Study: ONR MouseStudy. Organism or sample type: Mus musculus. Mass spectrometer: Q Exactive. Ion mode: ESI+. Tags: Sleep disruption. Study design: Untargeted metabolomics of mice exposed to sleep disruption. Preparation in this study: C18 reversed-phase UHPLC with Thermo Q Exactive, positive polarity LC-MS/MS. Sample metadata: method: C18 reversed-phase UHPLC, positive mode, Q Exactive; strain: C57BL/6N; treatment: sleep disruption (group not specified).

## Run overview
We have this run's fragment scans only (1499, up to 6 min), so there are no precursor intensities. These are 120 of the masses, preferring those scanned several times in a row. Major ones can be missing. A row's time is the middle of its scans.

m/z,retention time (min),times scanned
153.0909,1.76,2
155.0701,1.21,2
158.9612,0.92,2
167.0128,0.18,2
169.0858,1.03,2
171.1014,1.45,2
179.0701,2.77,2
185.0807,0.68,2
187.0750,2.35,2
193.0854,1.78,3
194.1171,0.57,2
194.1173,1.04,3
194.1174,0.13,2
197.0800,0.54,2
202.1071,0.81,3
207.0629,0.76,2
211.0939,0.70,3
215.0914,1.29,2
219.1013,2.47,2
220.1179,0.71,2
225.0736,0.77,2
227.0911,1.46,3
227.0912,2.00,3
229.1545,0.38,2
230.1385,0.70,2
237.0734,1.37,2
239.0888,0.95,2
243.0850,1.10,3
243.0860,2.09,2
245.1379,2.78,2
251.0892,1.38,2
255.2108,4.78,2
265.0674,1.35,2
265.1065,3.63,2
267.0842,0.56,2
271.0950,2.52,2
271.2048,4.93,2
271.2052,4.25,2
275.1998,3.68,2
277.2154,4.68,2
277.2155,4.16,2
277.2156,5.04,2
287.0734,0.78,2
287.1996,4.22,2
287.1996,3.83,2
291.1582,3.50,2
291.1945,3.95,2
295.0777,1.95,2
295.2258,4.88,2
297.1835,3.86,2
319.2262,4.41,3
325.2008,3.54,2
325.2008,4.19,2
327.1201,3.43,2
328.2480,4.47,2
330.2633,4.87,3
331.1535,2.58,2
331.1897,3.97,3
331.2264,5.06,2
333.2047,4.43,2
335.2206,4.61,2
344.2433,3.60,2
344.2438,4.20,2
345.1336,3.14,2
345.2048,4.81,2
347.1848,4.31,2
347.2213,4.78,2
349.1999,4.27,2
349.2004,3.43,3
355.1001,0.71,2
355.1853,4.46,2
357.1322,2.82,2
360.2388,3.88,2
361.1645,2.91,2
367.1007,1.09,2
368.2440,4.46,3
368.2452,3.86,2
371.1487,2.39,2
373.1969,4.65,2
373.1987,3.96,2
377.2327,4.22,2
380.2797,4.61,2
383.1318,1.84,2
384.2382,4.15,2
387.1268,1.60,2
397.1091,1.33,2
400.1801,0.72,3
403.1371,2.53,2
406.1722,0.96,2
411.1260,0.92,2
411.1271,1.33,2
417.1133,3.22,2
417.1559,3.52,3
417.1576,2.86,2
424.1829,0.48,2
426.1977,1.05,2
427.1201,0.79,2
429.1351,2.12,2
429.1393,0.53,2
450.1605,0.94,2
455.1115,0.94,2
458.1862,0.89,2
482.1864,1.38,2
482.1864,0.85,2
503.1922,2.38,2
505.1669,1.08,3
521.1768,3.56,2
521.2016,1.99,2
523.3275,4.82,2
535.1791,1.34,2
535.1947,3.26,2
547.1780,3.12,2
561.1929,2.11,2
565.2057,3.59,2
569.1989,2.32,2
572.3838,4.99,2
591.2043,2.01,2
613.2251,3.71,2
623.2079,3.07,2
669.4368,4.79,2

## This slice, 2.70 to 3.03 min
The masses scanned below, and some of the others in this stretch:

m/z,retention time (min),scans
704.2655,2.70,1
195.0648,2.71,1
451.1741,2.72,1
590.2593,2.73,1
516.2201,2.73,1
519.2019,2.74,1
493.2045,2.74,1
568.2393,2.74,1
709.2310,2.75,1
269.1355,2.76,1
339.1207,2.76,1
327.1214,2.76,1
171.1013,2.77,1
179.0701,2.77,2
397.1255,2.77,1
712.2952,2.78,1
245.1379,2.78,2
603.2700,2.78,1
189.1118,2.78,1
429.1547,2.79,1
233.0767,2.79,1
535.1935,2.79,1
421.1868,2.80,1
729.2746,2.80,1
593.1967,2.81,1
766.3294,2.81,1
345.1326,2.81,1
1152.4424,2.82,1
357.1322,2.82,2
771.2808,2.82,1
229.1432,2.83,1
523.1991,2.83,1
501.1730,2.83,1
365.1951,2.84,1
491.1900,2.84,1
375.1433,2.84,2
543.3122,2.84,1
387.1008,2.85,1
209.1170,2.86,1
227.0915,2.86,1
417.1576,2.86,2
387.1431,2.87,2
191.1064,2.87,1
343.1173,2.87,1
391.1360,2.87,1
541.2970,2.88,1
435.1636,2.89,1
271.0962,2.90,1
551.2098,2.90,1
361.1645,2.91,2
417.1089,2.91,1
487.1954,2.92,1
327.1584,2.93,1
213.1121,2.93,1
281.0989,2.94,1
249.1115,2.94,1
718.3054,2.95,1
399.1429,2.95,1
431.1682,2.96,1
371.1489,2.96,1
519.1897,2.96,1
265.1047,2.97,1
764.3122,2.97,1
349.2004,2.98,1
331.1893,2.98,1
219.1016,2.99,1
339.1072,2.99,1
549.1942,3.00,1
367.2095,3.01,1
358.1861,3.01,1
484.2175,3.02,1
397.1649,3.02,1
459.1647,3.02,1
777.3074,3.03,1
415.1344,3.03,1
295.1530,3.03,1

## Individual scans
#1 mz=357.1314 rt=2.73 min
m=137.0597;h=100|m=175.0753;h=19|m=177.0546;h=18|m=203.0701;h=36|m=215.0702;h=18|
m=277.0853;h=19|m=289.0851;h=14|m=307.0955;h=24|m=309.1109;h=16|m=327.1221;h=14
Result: Ion formula C20H21O6+; adduct and structure open.
Annotated peaks: 327.1221: C19H19O5+ loss of CH2O | 309.1109: C19H17O4+ loss of CH4O2 | 307.0955: C19H15O4+ | 289.0851: C19H13O3+ | 277.0853: C18H13O3+ | 215.0702: C13H11O3+ loss of C7H10O3 | 203.0701: C12H11O3+ loss of C8H10O3 | 177.0546: C10H9O3+ loss of C10H12O3 | 175.0753: C11H11O2+ loss of C9H10O4
Candidates, with the chance of each: 17% Balanophonin, COc1cc(C2Oc3c(OC)cc(C=CC=O)cc3C2CO)ccc1O as [M+H]+ | 4% Erythro-Guaiacylglycerol-beta-coniferyl aldehyde ether, COc1cc(C(O)C(CO)Oc2ccc(C=CC=O)cc2OC)ccc1O as [M+H-H2O]+ | 3% Pluviatilol, COc1cc(C2OCC3C(c4ccc5c(c4)OCO5)OCC23)ccc1O as [M+H]+ | 76% other

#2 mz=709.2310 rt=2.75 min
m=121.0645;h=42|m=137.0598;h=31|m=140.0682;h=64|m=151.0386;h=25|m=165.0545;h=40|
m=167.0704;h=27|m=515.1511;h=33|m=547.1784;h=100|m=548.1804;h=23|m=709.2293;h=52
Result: [M+Na]+ of C31H42O17; a weak lead is Nuezhenide, CC=C1C(OC2OC(CO)C(O)C(O)C2O)OC=C(C(=O)OC)C1CC(=O)OCC1OC(OCCc2ccc(O)cc2)C(O)C(O)C1O or something close to it.
Annotated peaks: 709.2293: precursor | 547.1784: C25H32NaO12+ loss of C6H10O5 | 515.1511: C24H28NaO11+ loss of C7H14O6 | 167.0704: C9H11O3+ | 165.0545: C9H9O3+ | 151.0386: C8H7O3+
Candidates for C31H42O17 [M+Na]+, with the chance of each: 8% Nuezhenide, CC=C1C(OC2OC(CO)C(O)C(O)C2O)OC=C(C(=O)OC)C1CC(=O)OCC1OC(OCCc2ccc(O)cc2)C(O)C(O)C1O | 8% Excelsioside O-glucopyranoside, CC=C1C(OC2OC(CO)C(O)C(O)C2O)OC=C(C(=O)OC)C1CC(=O)Oc1ccc(CCOC2OC(CO)C(O)C(O)C2O)cc1 | 84% other

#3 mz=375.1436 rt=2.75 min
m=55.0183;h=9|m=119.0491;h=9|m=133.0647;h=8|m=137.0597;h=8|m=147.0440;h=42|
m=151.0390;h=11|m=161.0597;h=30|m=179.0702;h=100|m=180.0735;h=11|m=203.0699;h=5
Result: C20H23O7+; most likely C20H22O7 as [M+H]+. No structure assigned.
Annotated peaks: 203.0699: C12H11O3+ loss of C8H12O4 | 179.0702: C10H11O3+ loss of C10H12O4 | 161.0597: C10H9O2+ | 151.0390: C8H7O3+ | 147.0440: C9H7O2+ | 133.0647: C9H9O+ | 119.0491: C8H7O+ | 55.0183: C3H3O+

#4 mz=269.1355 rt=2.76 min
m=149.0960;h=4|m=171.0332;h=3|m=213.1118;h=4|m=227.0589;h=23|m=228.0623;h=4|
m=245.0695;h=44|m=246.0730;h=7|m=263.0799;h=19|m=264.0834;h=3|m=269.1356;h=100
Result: Ion formula C12H22NaO5+; adduct and structure open. Another ion of the same compound would help confirm this.

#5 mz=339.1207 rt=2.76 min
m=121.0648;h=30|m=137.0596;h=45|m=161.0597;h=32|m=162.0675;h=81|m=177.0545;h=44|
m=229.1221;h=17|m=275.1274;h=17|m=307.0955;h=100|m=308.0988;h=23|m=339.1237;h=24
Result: Ion formula C20H19O5+; adduct and structure open. Possibly formed in the source.
Annotated peaks: 339.1237: precursor | 307.0955: C19H15O4+ loss of CH4O | 177.0545: C10H9O3+ loss of C10H10O2 | 162.0675: C10H10O2+• | 161.0597: C10H9O2+ loss of C10H10O3

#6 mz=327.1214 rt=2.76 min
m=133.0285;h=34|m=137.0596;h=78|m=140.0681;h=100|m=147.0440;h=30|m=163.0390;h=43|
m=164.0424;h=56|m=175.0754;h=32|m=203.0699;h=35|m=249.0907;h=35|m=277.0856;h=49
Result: C19H19O5+; most likely C19H18O5 as [M+H]+. No structure assigned.
Annotated peaks: 277.0856: C18H13O3+ | 249.0907: C17H13O2+ loss of C2H6O3 | 203.0699: C12H11O3+ loss of C7H8O2 | 175.0754: C11H11O2+ loss of C8H8O3 | 163.0390: C9H7O3+ loss of C10H12O2 | 147.0440: C9H7O2+ loss of C10H12O3 | 133.0285: C8H5O2+ loss of C11H14O3
Candidates for C19H18O5 [M+H]+, with the chance of each: 18% COc1cc(C2Cc3cc(C=CC=O)cc(OC)c3O2)ccc1O | 6% 1,5-Bis(4-hydroxy-3-methoxyphenyl)-1,4-pentadien-3-one, COc1cc(C=CC(=O)C=Cc2ccc(O)c(OC)c2)ccc1O | 3% 1,5-bis(2-hydroxy-3-methoxyphenyl)penta-1,4-dien-3-one, COc1cccc(C=CC(=O)C=Cc2cccc(OC)c2O)c1O | 73% other

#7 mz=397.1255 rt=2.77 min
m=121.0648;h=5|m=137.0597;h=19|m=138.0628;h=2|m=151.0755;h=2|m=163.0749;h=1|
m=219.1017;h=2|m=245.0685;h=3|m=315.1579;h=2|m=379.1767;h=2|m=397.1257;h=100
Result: Elutes with scan 3, and the two masses fit one molecule, C20H22O7, as [M+H]+ there and [M+Na]+ here. The ion is then C20H22NaO7+.
Annotated peaks: 397.1257: precursor | 219.1017: C13H15O3+ loss of C7H7NaO4 | 163.0749: C10H11O2+ | 151.0755: C9H11O2+

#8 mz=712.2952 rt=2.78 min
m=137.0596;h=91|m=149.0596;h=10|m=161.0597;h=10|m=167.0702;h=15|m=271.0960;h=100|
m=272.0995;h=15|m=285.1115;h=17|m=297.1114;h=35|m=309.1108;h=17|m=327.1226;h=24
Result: C37H46NO13+; most likely C37H42O13 as [M+NH4]+. No structure assigned.
Annotated peaks: 327.1226: C19H19O5+ | 309.1108: C19H17O4+ | 297.1114: C18H17O4+ | 285.1115: C17H17O4+ | 271.0960: C16H15O4+ | 167.0702: C9H11O3+ | 161.0597: C10H9O2+ | 149.0596: C9H9O2+

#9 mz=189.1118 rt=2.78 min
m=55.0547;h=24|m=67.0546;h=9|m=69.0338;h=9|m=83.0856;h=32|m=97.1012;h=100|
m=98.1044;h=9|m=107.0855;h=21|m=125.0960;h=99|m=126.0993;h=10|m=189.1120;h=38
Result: Azelaic acid, C9H16O4, [M+H]+, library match (level 2). SMILES O=C(O)CCCCCCCC(=O)O.
Annotated peaks: 189.1120: precursor | 125.0960: C8H13O+ loss of CH2O2 + H2O | 107.0855: C8H11+ | 97.1012: C7H13+ loss of C2H4O4 | 83.0856: C6H11+ loss of C3H6O4 | 69.0338: C4H5O+ loss of C5H12O3 | 67.0546: C5H7+ loss of C4H10O4 | 55.0547: C4H7+ loss of C5H10O4

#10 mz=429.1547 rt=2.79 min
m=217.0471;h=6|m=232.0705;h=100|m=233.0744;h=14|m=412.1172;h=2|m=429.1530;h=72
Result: Formula: undetermined. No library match.

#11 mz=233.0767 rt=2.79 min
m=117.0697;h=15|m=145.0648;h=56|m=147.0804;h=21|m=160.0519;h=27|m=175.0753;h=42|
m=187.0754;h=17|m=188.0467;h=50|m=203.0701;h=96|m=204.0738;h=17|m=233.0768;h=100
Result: By mass alone: 117.0697 C9H9+. Formula: undetermined. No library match.

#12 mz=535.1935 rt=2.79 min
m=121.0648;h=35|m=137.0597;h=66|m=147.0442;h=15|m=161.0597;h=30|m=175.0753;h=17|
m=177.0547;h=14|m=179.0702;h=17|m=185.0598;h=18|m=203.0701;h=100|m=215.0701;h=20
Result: Tentative composition C30H31O9+.
Annotated peaks: 215.0701: C13H11O3+ | 203.0701: C12H11O3+ | 185.0598: C12H9O2+ | 179.0702: C10H11O3+ | 177.0547: C10H9O3+ | 175.0753: C11H11O2+ | 161.0597: C10H9O2+ | 147.0442: C9H7O2+
Candidates for C30H30O9 [M+H]+, with the chance of each: 20% COc1cc(C2Oc3c(OC)cc(C4Oc5c(OC)cc(C=CC=O)cc5C4CO)cc3C2CO)ccc1O | 80% other

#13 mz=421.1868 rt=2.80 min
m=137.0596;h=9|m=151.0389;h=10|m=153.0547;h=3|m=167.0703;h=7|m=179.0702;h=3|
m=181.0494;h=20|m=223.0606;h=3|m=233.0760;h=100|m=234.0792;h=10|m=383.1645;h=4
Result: Ranked ion formulas (unconfirmed): C20H26FN4O5+, score 0.85. The first would be C20H25FN4O5 as [M+H]+. Assuming C20H26FN4O5+: fragment formulas: 233.0760 C17H10F+, 181.0494 C9H9O4+, 167.0703 C9H11O3+, 151.0389 C8H7O3+. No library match.

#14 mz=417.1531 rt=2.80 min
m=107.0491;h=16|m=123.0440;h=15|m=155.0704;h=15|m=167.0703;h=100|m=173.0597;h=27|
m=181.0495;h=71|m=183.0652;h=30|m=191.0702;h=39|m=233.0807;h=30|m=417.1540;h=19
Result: Ion formula C22H25O8+; adduct and structure open. Likely class: Furanoid lignans.
Annotated peaks: 417.1540: precursor | 233.0807: C13H13O4+ loss of C9H12O4 | 191.0702: C11H11O3+ | 183.0652: C9H11O4+ | 181.0495: C9H9O4+ | 173.0597: C11H9O2+ | 167.0703: C9H11O3+ | 155.0704: C8H11O3+ | 123.0440: C7H7O2+ | 107.0491: C7H7O+

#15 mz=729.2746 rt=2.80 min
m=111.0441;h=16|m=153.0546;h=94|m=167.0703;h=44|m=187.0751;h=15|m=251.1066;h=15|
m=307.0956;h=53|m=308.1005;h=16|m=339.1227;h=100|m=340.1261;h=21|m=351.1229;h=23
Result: Ion formula C37H45O15+; adduct and structure open.
Annotated peaks: 351.1229: C21H19O5+ | 339.1227: C20H19O5+ | 307.0956: C19H15O4+ | 251.1066: C17H15O2+ | 187.0751: C12H11O2+ | 167.0703: C9H11O3+ | 153.0546: C8H9O3+ | 111.0441: C6H7O2+

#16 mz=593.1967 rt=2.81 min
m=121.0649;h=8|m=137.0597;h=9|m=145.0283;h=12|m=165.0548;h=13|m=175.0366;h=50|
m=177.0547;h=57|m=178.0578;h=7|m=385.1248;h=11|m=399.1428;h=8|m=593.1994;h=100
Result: Tentative composition C30H34NaO11+. This scan alone may not settle the call.
Annotated peaks: 593.1994: precursor | 385.1248: C19H22NaO7+ | 177.0547: C10H9O3+ | 175.0366: C8H8NaO3+ | 165.0548: C9H9O3+ | 145.0283: C9H5O2+

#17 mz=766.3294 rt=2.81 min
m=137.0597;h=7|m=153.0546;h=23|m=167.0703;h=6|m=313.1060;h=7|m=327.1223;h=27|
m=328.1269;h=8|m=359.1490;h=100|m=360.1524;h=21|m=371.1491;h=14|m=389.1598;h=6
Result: C37H52NO16+; most likely C37H48O16 as [M+NH4]+. No structure assigned. Likely class: 2-arylbenzofuran flavonoids.
Annotated peaks: 389.1598: C21H25O7+ | 371.1491: C21H23O6+ | 359.1490: C20H23O6+ | 327.1223: C19H19O5+ | 313.1060: C18H17O5+ | 167.0703: C9H11O3+ | 153.0546: C8H9O3+

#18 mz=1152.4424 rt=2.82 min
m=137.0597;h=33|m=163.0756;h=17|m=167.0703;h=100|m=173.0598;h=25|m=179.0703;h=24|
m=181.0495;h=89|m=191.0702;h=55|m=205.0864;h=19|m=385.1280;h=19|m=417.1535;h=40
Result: Formula: undetermined. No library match.

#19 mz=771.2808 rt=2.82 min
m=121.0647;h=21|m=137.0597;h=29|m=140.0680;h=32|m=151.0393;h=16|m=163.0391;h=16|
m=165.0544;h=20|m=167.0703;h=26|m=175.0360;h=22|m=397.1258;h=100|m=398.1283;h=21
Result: C37H48NaO16+; most likely C37H48O16 as [M+Na]+. No structure assigned. Another ion of the same compound would help confirm this.
Annotated peaks: 397.1258: C20H22NaO7+ | 175.0360: C8H8NaO3+ | 167.0703: C9H11O3+ | 165.0544: C9H9O3+ | 163.0391: C9H7O3+ | 151.0393: C8H7O3+

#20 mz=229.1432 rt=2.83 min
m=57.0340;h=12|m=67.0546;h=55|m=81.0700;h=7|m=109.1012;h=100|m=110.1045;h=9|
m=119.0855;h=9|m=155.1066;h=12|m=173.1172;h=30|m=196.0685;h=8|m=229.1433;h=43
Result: C12H21O4+; most likely C12H20O4 as [M+H]+. No structure assigned.
Annotated peaks: 229.1433: precursor | 173.1172: C9H17O3+ loss of C3H4O | 155.1066: C9H15O2+ loss of C3H6O2 | 119.0855: C9H11+ | 109.1012: C8H13+ loss of C4H8O4 | 81.0700: C6H9+ loss of C6H12O4 | 67.0546: C5H7+ loss of C7H14O4 | 57.0340: C3H5O+ loss of C9H16O3

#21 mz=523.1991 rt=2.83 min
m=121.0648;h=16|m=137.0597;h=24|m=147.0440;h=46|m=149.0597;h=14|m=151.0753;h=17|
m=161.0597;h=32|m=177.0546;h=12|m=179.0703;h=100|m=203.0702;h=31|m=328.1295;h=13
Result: Ion formula C29H31O9+; adduct and structure open.
Annotated peaks: 328.1295: C19H20O5+• | 203.0702: C12H11O3+ | 179.0703: C10H11O3+ | 177.0546: C10H9O3+ | 161.0597: C10H9O2+ | 151.0753: C9H11O2+ | 149.0597: C9H9O2+ | 147.0440: C9H7O2+

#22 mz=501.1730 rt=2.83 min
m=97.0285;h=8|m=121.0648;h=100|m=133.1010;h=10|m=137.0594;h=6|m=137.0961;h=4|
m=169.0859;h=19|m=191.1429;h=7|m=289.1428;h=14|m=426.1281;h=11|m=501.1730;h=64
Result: By mass alone: 133.1010 C10H13+, 97.0285 C5H5O2+. Ranked ion formulas (unconfirmed): C21H29N2O12+, score 0.18. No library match.

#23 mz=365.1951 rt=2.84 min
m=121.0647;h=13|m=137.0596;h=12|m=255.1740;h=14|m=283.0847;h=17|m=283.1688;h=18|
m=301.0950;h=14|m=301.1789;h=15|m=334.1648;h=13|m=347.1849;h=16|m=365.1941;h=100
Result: C20H29O6+; most likely C20H28O6 as [M+H]+. No structure assigned.
Annotated peaks: 365.1941: precursor | 347.1849: C20H27O5+ loss of H2O | 301.1789: C19H25O3+ loss of CH2O2 + H2O | 283.1688: C19H23O2+ | 255.1740: C18H23O+ loss of C2H6O5

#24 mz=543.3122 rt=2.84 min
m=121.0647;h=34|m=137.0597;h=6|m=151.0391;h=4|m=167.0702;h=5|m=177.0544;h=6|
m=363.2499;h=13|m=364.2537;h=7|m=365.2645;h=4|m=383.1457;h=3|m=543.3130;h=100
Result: C26H48NaO10+; most likely C26H48O10 as [M+Na]+. No structure assigned.
Annotated peaks: 543.3130: precursor | 365.2645: C20H38NaO4+ loss of C6H10O6 | 363.2499: C20H36NaO4+ loss of C6H12O6 | 177.0544: C10H9O3+ | 167.0702: C9H11O3+ | 151.0391: C8H7O3+

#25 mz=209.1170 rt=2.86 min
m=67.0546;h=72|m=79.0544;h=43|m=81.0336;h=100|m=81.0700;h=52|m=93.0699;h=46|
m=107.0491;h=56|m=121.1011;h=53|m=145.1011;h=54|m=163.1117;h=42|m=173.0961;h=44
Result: Ion formula C12H17O3+; adduct and structure open.
Annotated peaks: 173.0961: C12H13O+ loss of 2 H2O | 163.1117: C11H15O+ loss of CH2O2 | 145.1011: C11H13+ loss of CH2O2 + H2O | 121.1011: C9H13+ loss of C3H4O3 | 107.0491: C7H7O+ loss of C5H10O2 | 93.0699: C7H9+ loss of C5H8O3 | 81.0700: C6H9+ loss of C6H8O3 | 81.0336: C5H5O+ loss of C7H12O2 | 79.0544: C6H7+ loss of C6H10O3 | 67.0546: C5H7+ loss of C7H10O3

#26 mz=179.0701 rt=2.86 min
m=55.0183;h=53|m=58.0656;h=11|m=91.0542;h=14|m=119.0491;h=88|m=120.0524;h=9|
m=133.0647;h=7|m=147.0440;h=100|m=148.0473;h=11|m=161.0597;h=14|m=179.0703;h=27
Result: Coniferyl aldehyde, C10H10O3, [M+H]+, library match (level 2). SMILES COc1cc(C=CC=O)ccc1O.
Annotated peaks: 179.0703: precursor | 161.0597: C10H9O2+ loss of H2O | 147.0440: C9H7O2+ coumaroyl acylium | 133.0647: C9H9O+ loss of CH2O2 | 119.0491: C8H7O+ loss of C2H4O2 | 91.0542: C7H7+ benzyl/tropylium | 55.0183: C3H3O+ loss of C7H8O2

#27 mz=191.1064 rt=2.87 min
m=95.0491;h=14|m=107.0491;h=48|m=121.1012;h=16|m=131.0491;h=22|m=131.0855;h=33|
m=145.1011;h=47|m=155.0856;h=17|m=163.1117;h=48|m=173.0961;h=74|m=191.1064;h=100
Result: Ion formula C12H15O2+; adduct and structure open.
Annotated peaks: 191.1064: precursor | 173.0961: C12H13O+ loss of H2O | 163.1117: C11H15O+ loss of CO | 155.0856: C12H11+ loss of 2 H2O | 145.1011: C11H13+ loss of CH2O2 | 131.0855: C10H11+ loss of C2H4O2 | 131.0491: C9H7O+ loss of C3H8O | 121.1012: C9H13+ loss of C3H2O2 | 107.0491: C7H7O+ loss of C5H8O | 95.0491: C6H7O+ loss of C6H8O

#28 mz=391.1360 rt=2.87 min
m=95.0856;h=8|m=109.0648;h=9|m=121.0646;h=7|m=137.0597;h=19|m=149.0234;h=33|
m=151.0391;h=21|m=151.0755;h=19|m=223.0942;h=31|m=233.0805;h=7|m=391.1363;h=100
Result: C18H24NaO8+; most likely C18H24O8 as [M+Na]+. No structure assigned.
Annotated peaks: 391.1363: precursor | 233.0805: C13H13O4+ loss of C5H11NaO4 | 223.0942: C10H16NaO4+ loss of C8H8O4 | 151.0755: C9H11O2+ | 151.0391: C8H7O3+ | 149.0234: C8H5O3+ | 109.0648: C7H9O+ | 95.0856: C7H11+

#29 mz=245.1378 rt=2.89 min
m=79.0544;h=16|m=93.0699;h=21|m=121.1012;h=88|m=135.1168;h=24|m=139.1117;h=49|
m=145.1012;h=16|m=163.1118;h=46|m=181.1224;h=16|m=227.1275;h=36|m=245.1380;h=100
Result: C12H21O5+; most likely C12H20O5 as [M+H]+. No structure assigned.
Annotated peaks: 245.1380: precursor | 227.1275: C12H19O4+ loss of H2O | 181.1224: C11H17O2+ loss of CH2O2 + H2O | 163.1118: C11H15O+ | 145.1012: C11H13+ | 139.1117: C9H15O+ loss of C3H6O4 | 135.1168: C10H15+ loss of C2H6O5 | 121.1012: C9H13+ loss of C3H8O5 | 93.0699: C7H9+ loss of C5H12O5 | 79.0544: C6H7+ loss of C6H14O5
Candidates for C12H20O5 [M+H]+, with the chance of each: 9% Pandangolide 1a, CC1CCCCCC(O)C(=O)C(O)CC(=O)O1 | 5% 6-[5-(carboxymethyl)oxolan-2-yl]hexanoic acid, O=C(O)CCCCCC1CCC(CC(=O)O)O1 | 3% O=C(O)CCCCCCCC1OC(=O)CC1O | 83% other

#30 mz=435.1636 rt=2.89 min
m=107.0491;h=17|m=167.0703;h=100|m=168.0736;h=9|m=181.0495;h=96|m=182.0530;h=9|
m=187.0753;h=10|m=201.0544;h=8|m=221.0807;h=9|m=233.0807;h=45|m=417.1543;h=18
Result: C22H27O9+; most likely C22H26O9 as [M+H]+. No structure assigned.
Annotated peaks: 417.1543: C22H25O8+ loss of H2O | 233.0807: C13H13O4+ | 221.0807: C12H13O4+ | 201.0544: C12H9O3+ | 187.0753: C12H11O2+ | 181.0495: C9H9O4+ | 167.0703: C9H11O3+ | 107.0491: C7H7O+
Candidates for C22H26O9 [M+H]+, with the chance of each: 45% Ciwujiatone, COc1cc(C(=O)C2COC(c3cc(OC)c(O)c(OC)c3)C2CO)cc(OC)c1O | 3% COc1cc(C2OCC3C2COC3(O)c2cc(OC)c(O)c(OC)c2)cc(OC)c1O (in silico) | 52% other

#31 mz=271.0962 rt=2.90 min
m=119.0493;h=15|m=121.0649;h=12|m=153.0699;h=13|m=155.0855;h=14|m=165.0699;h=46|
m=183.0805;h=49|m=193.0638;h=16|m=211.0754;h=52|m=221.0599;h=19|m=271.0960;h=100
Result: [M+H]+ of C16H14O4; a weak lead is COc1cc(C=Cc2ccc(O)c(C=O)c2)ccc1O or something close to it.
Annotated peaks: 271.0960: precursor | 221.0599: C15H9O2+ | 211.0754: C14H11O2+ loss of C2H4O2 | 193.0638: C14H9O+ loss of C2H6O3 | 183.0805: C13H11O+ loss of C3H4O3 | 165.0699: C13H9+ loss of C3H6O4 | 155.0855: C12H11+ loss of C4H4O4 | 153.0699: C12H9+ loss of C4H6O4 | 119.0493: C8H7O+ loss of C8H8O3
Candidates for C16H14O4 [M+H]+, with the chance of each: 12% COc1cc(C=Cc2ccc(O)c(C=O)c2)ccc1O | 5% COc1cc(C=Cc2ccc(O)cc2)cc(C=O)c1O (in silico) | 83% other

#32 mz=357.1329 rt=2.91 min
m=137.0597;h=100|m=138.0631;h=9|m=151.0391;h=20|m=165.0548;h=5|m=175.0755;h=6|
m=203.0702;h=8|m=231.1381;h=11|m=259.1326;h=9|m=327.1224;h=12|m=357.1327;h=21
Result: Ion formula C20H21O6+; adduct and structure open. This scan alone may not settle the call.
Annotated peaks: 357.1327: precursor | 327.1224: C19H19O5+ loss of CH2O | 259.1326: C16H19O3+ loss of C4H2O3 | 203.0702: C12H11O3+ loss of C8H10O3 | 175.0755: C11H11O2+ loss of C9H10O4 | 165.0548: C9H9O3+ loss of C11H12O3 | 151.0391: C8H7O3+

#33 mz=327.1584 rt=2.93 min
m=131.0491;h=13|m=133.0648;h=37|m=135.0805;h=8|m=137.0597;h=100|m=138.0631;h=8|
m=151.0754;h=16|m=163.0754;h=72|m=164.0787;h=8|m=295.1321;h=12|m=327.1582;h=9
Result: Ion formula C20H23O4+; adduct and structure open.
Annotated peaks: 327.1582: precursor | 295.1321: C19H19O3+ loss of CH4O | 163.0754: C10H11O2+ loss of C10H12O2 | 151.0754: C9H11O2+ loss of C11H12O2 | 135.0805: C9H11O+ loss of C11H12O3 | 133.0648: C9H9O+ loss of C11H14O3 | 131.0491: C9H7O+ loss of C11H16O3

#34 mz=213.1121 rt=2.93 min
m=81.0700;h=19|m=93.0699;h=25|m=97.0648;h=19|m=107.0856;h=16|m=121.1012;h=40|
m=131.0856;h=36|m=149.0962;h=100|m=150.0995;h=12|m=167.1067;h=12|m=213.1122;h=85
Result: C11H17O4+; most likely C11H16O4 as [M+H]+. No structure assigned.
Annotated peaks: 213.1122: precursor | 167.1067: C10H15O2+ loss of CH2O2 | 149.0962: C10H13O+ loss of CH2O2 + H2O | 131.0856: C10H11+ | 121.1012: C9H13+ loss of C2H4O4 | 107.0856: C8H11+ loss of C3H6O4 | 97.0648: C6H9O+ loss of C5H8O3 | 93.0699: C7H9+ loss of C4H8O4 | 81.0700: C6H9+ loss of C5H8O4

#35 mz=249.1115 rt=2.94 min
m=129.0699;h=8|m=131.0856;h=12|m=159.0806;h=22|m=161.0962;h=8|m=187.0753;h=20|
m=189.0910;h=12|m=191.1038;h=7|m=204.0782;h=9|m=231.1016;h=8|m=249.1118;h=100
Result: Ion formula C14H17O4+; adduct and structure open.
Annotated peaks: 249.1118: precursor | 231.1016: C14H15O3+ loss of H2O | 204.0782: C12H12O3+• | 189.0910: C12H13O2+ loss of C2H4O2 | 187.0753: C12H11O2+ loss of C2H6O2 | 161.0962: C11H13O+ loss of C3H4O3 | 159.0806: C11H11O+ loss of C3H6O3 | 131.0856: C10H11+ loss of C4H6O4 | 129.0699: C10H9+ loss of C4H8O4

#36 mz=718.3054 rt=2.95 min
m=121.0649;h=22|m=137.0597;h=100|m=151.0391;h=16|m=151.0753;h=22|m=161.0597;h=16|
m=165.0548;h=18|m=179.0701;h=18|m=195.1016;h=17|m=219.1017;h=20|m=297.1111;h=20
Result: C36H48NO14+; most likely C36H44O14 as [M+NH4]+. No structure assigned.
Annotated peaks: 297.1111: C18H17O4+ | 219.1017: C13H15O3+ | 195.1016: C11H15O3+ | 179.0701: C10H11O3+ | 165.0548: C9H9O3+ | 161.0597: C10H9O2+ | 151.0753: C9H11O2+ | 151.0391: C8H7O3+

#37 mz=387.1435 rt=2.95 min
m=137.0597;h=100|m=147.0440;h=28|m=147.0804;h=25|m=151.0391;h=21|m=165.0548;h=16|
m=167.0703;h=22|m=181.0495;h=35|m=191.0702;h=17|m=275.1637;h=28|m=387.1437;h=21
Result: C21H23O7+; most likely C21H22O7 as [M+H]+. No structure assigned.
Annotated peaks: 387.1437: precursor | 191.0702: C11H11O3+ loss of C10H12O4 | 181.0495: C9H9O4+ | 167.0703: C9H11O3+ | 165.0548: C9H9O3+ | 151.0391: C8H7O3+ | 147.0804: C10H11O+ | 147.0440: C9H7O2+

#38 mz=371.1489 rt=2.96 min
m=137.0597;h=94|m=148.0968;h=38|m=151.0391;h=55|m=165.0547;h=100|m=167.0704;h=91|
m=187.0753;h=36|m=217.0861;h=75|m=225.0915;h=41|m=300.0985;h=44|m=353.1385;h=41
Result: Ion formula C21H23O6+; adduct and structure open.
Annotated peaks: 353.1385: C21H21O5+ loss of H2O | 300.0985: C17H16O5+• | 225.0915: C15H13O2+ loss of C6H10O4 | 217.0861: C13H13O3+ loss of C8H10O3 | 187.0753: C12H11O2+ loss of C9H12O4 | 167.0704: C9H11O3+ | 165.0547: C9H9O3+ | 151.0391: C8H7O3+
Candidates for C21H24O7 [M+H-H2O]+, with the chance of each: 17% Medioresil, COc1cc(C2OCC3C(c4cc(OC)c(O)c(OC)c4)OCC23)ccc1O | 83% other

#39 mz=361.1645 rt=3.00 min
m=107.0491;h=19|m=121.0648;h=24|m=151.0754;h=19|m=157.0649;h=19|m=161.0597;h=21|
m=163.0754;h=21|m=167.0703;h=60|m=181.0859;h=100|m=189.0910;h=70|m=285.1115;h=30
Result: Ion formula C20H25O6+; adduct and structure open.
Annotated peaks: 285.1115: C17H17O4+ loss of C3H8O2 | 189.0910: C12H13O2+ loss of C8H12O4 | 181.0859: C10H13O3+ loss of C10H12O3 | 167.0703: C9H11O3+ loss of C11H14O3 | 163.0754: C10H11O2+ loss of C10H14O4 | 161.0597: C10H9O2+ | 157.0649: C11H9O+ | 151.0754: C9H11O2+ | 107.0491: C7H7O+

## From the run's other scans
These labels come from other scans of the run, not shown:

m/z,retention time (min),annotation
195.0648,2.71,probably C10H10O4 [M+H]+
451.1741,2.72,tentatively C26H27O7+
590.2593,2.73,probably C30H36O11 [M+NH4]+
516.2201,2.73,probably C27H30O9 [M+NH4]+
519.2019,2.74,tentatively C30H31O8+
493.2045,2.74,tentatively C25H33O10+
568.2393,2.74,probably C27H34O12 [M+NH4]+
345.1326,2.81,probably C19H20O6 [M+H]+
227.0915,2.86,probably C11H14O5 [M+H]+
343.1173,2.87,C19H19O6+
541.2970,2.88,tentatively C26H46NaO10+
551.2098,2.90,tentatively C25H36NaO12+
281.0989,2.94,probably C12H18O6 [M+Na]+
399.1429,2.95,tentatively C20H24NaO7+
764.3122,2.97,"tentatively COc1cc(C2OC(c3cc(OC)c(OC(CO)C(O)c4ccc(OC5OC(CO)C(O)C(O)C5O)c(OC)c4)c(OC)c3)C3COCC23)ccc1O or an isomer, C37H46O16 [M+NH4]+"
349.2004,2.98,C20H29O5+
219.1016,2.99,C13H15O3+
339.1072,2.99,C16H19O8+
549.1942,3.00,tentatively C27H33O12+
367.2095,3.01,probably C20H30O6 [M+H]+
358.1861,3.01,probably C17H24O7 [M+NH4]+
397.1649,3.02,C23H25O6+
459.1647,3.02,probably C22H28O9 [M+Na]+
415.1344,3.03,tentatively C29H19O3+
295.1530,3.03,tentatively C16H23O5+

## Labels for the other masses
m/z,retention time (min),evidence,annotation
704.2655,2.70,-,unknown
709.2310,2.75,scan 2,"tentatively Nuezhenide or an isomer, C31H42O17 [M+Na]+"
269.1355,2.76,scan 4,probably C12H22NaO5+
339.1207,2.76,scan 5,C20H19O5+
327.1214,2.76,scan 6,probably C19H18O5 [M+H]+
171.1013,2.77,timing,probably [M+H-H2O]+ of the molecule that gives 189.1118 (putatively Azelaic acid)
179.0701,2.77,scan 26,"putatively Coniferyl aldehyde, C10H10O3 [M+H]+"
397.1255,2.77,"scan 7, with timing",probably [M+Na]+ of the molecule that gives 375.1433 (C20H22O7)
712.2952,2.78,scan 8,probably C37H42O13 [M+NH4]+
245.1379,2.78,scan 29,probably C12H20O5 [M+H]+
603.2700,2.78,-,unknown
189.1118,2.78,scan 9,"putatively Azelaic acid, C9H16O4 [M+H]+"
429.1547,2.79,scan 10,unknown
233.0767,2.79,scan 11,unknown
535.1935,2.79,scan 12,tentatively C30H31O9+
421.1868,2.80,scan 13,unknown
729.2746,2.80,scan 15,C37H45O15+
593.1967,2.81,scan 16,tentatively C30H34NaO11+
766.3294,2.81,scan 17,probably C37H48O16 [M+NH4]+
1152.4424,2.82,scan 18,unknown
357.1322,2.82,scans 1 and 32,C20H21O6+
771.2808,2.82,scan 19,probably C37H48O16 [M+Na]+
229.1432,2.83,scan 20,probably C12H20O4 [M+H]+
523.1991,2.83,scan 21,C29H31O9+
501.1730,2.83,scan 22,unknown
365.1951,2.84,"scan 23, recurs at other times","probably C20H28O6 [M+H]+ (perhaps background, or a peak's tail)"
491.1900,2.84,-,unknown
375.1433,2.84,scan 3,probably C20H22O7 [M+H]+
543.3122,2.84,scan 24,probably C26H48O10 [M+Na]+
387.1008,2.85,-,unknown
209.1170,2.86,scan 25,C12H17O3+
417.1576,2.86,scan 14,C22H25O8+
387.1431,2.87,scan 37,probably C21H22O7 [M+H]+
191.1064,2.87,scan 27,C12H15O2+
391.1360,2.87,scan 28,probably C18H24O8 [M+Na]+
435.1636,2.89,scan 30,probably C22H26O9 [M+H]+
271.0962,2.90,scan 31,"tentatively COc1cc(C=Cc2ccc(O)c(C=O)c2)ccc1O or an isomer, C16H14O4 [M+H]+"
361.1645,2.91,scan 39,C20H25O6+
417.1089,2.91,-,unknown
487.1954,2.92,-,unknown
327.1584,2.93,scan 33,C20H23O4+
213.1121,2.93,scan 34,probably C11H16O4 [M+H]+
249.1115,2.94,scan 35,C14H17O4+
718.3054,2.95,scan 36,probably C36H44O14 [M+NH4]+
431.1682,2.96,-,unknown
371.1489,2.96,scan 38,C21H23O6+
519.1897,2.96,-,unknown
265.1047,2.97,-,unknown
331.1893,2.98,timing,probably [M+H-2H2O]+ of the molecule that gives 367.2095 (C20H30O6)
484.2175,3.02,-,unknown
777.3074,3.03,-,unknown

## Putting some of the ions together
- At 2.78 min, 2 masses probably come from one molecule, putatively Azelaic acid (C9H16O4): 189.1118 [M+H]+ and 171.1013 [M+H-H2O]+.
- At 2.84 min, 2 masses probably come from one molecule, C20H22O7: 375.1433 [M+H]+ and 397.1255 [M+Na]+.
- At 3.01 min, 2 masses probably come from one molecule, C20H30O6: 367.2095 [M+H]+ and 331.1893 [M+H-2H2O]+.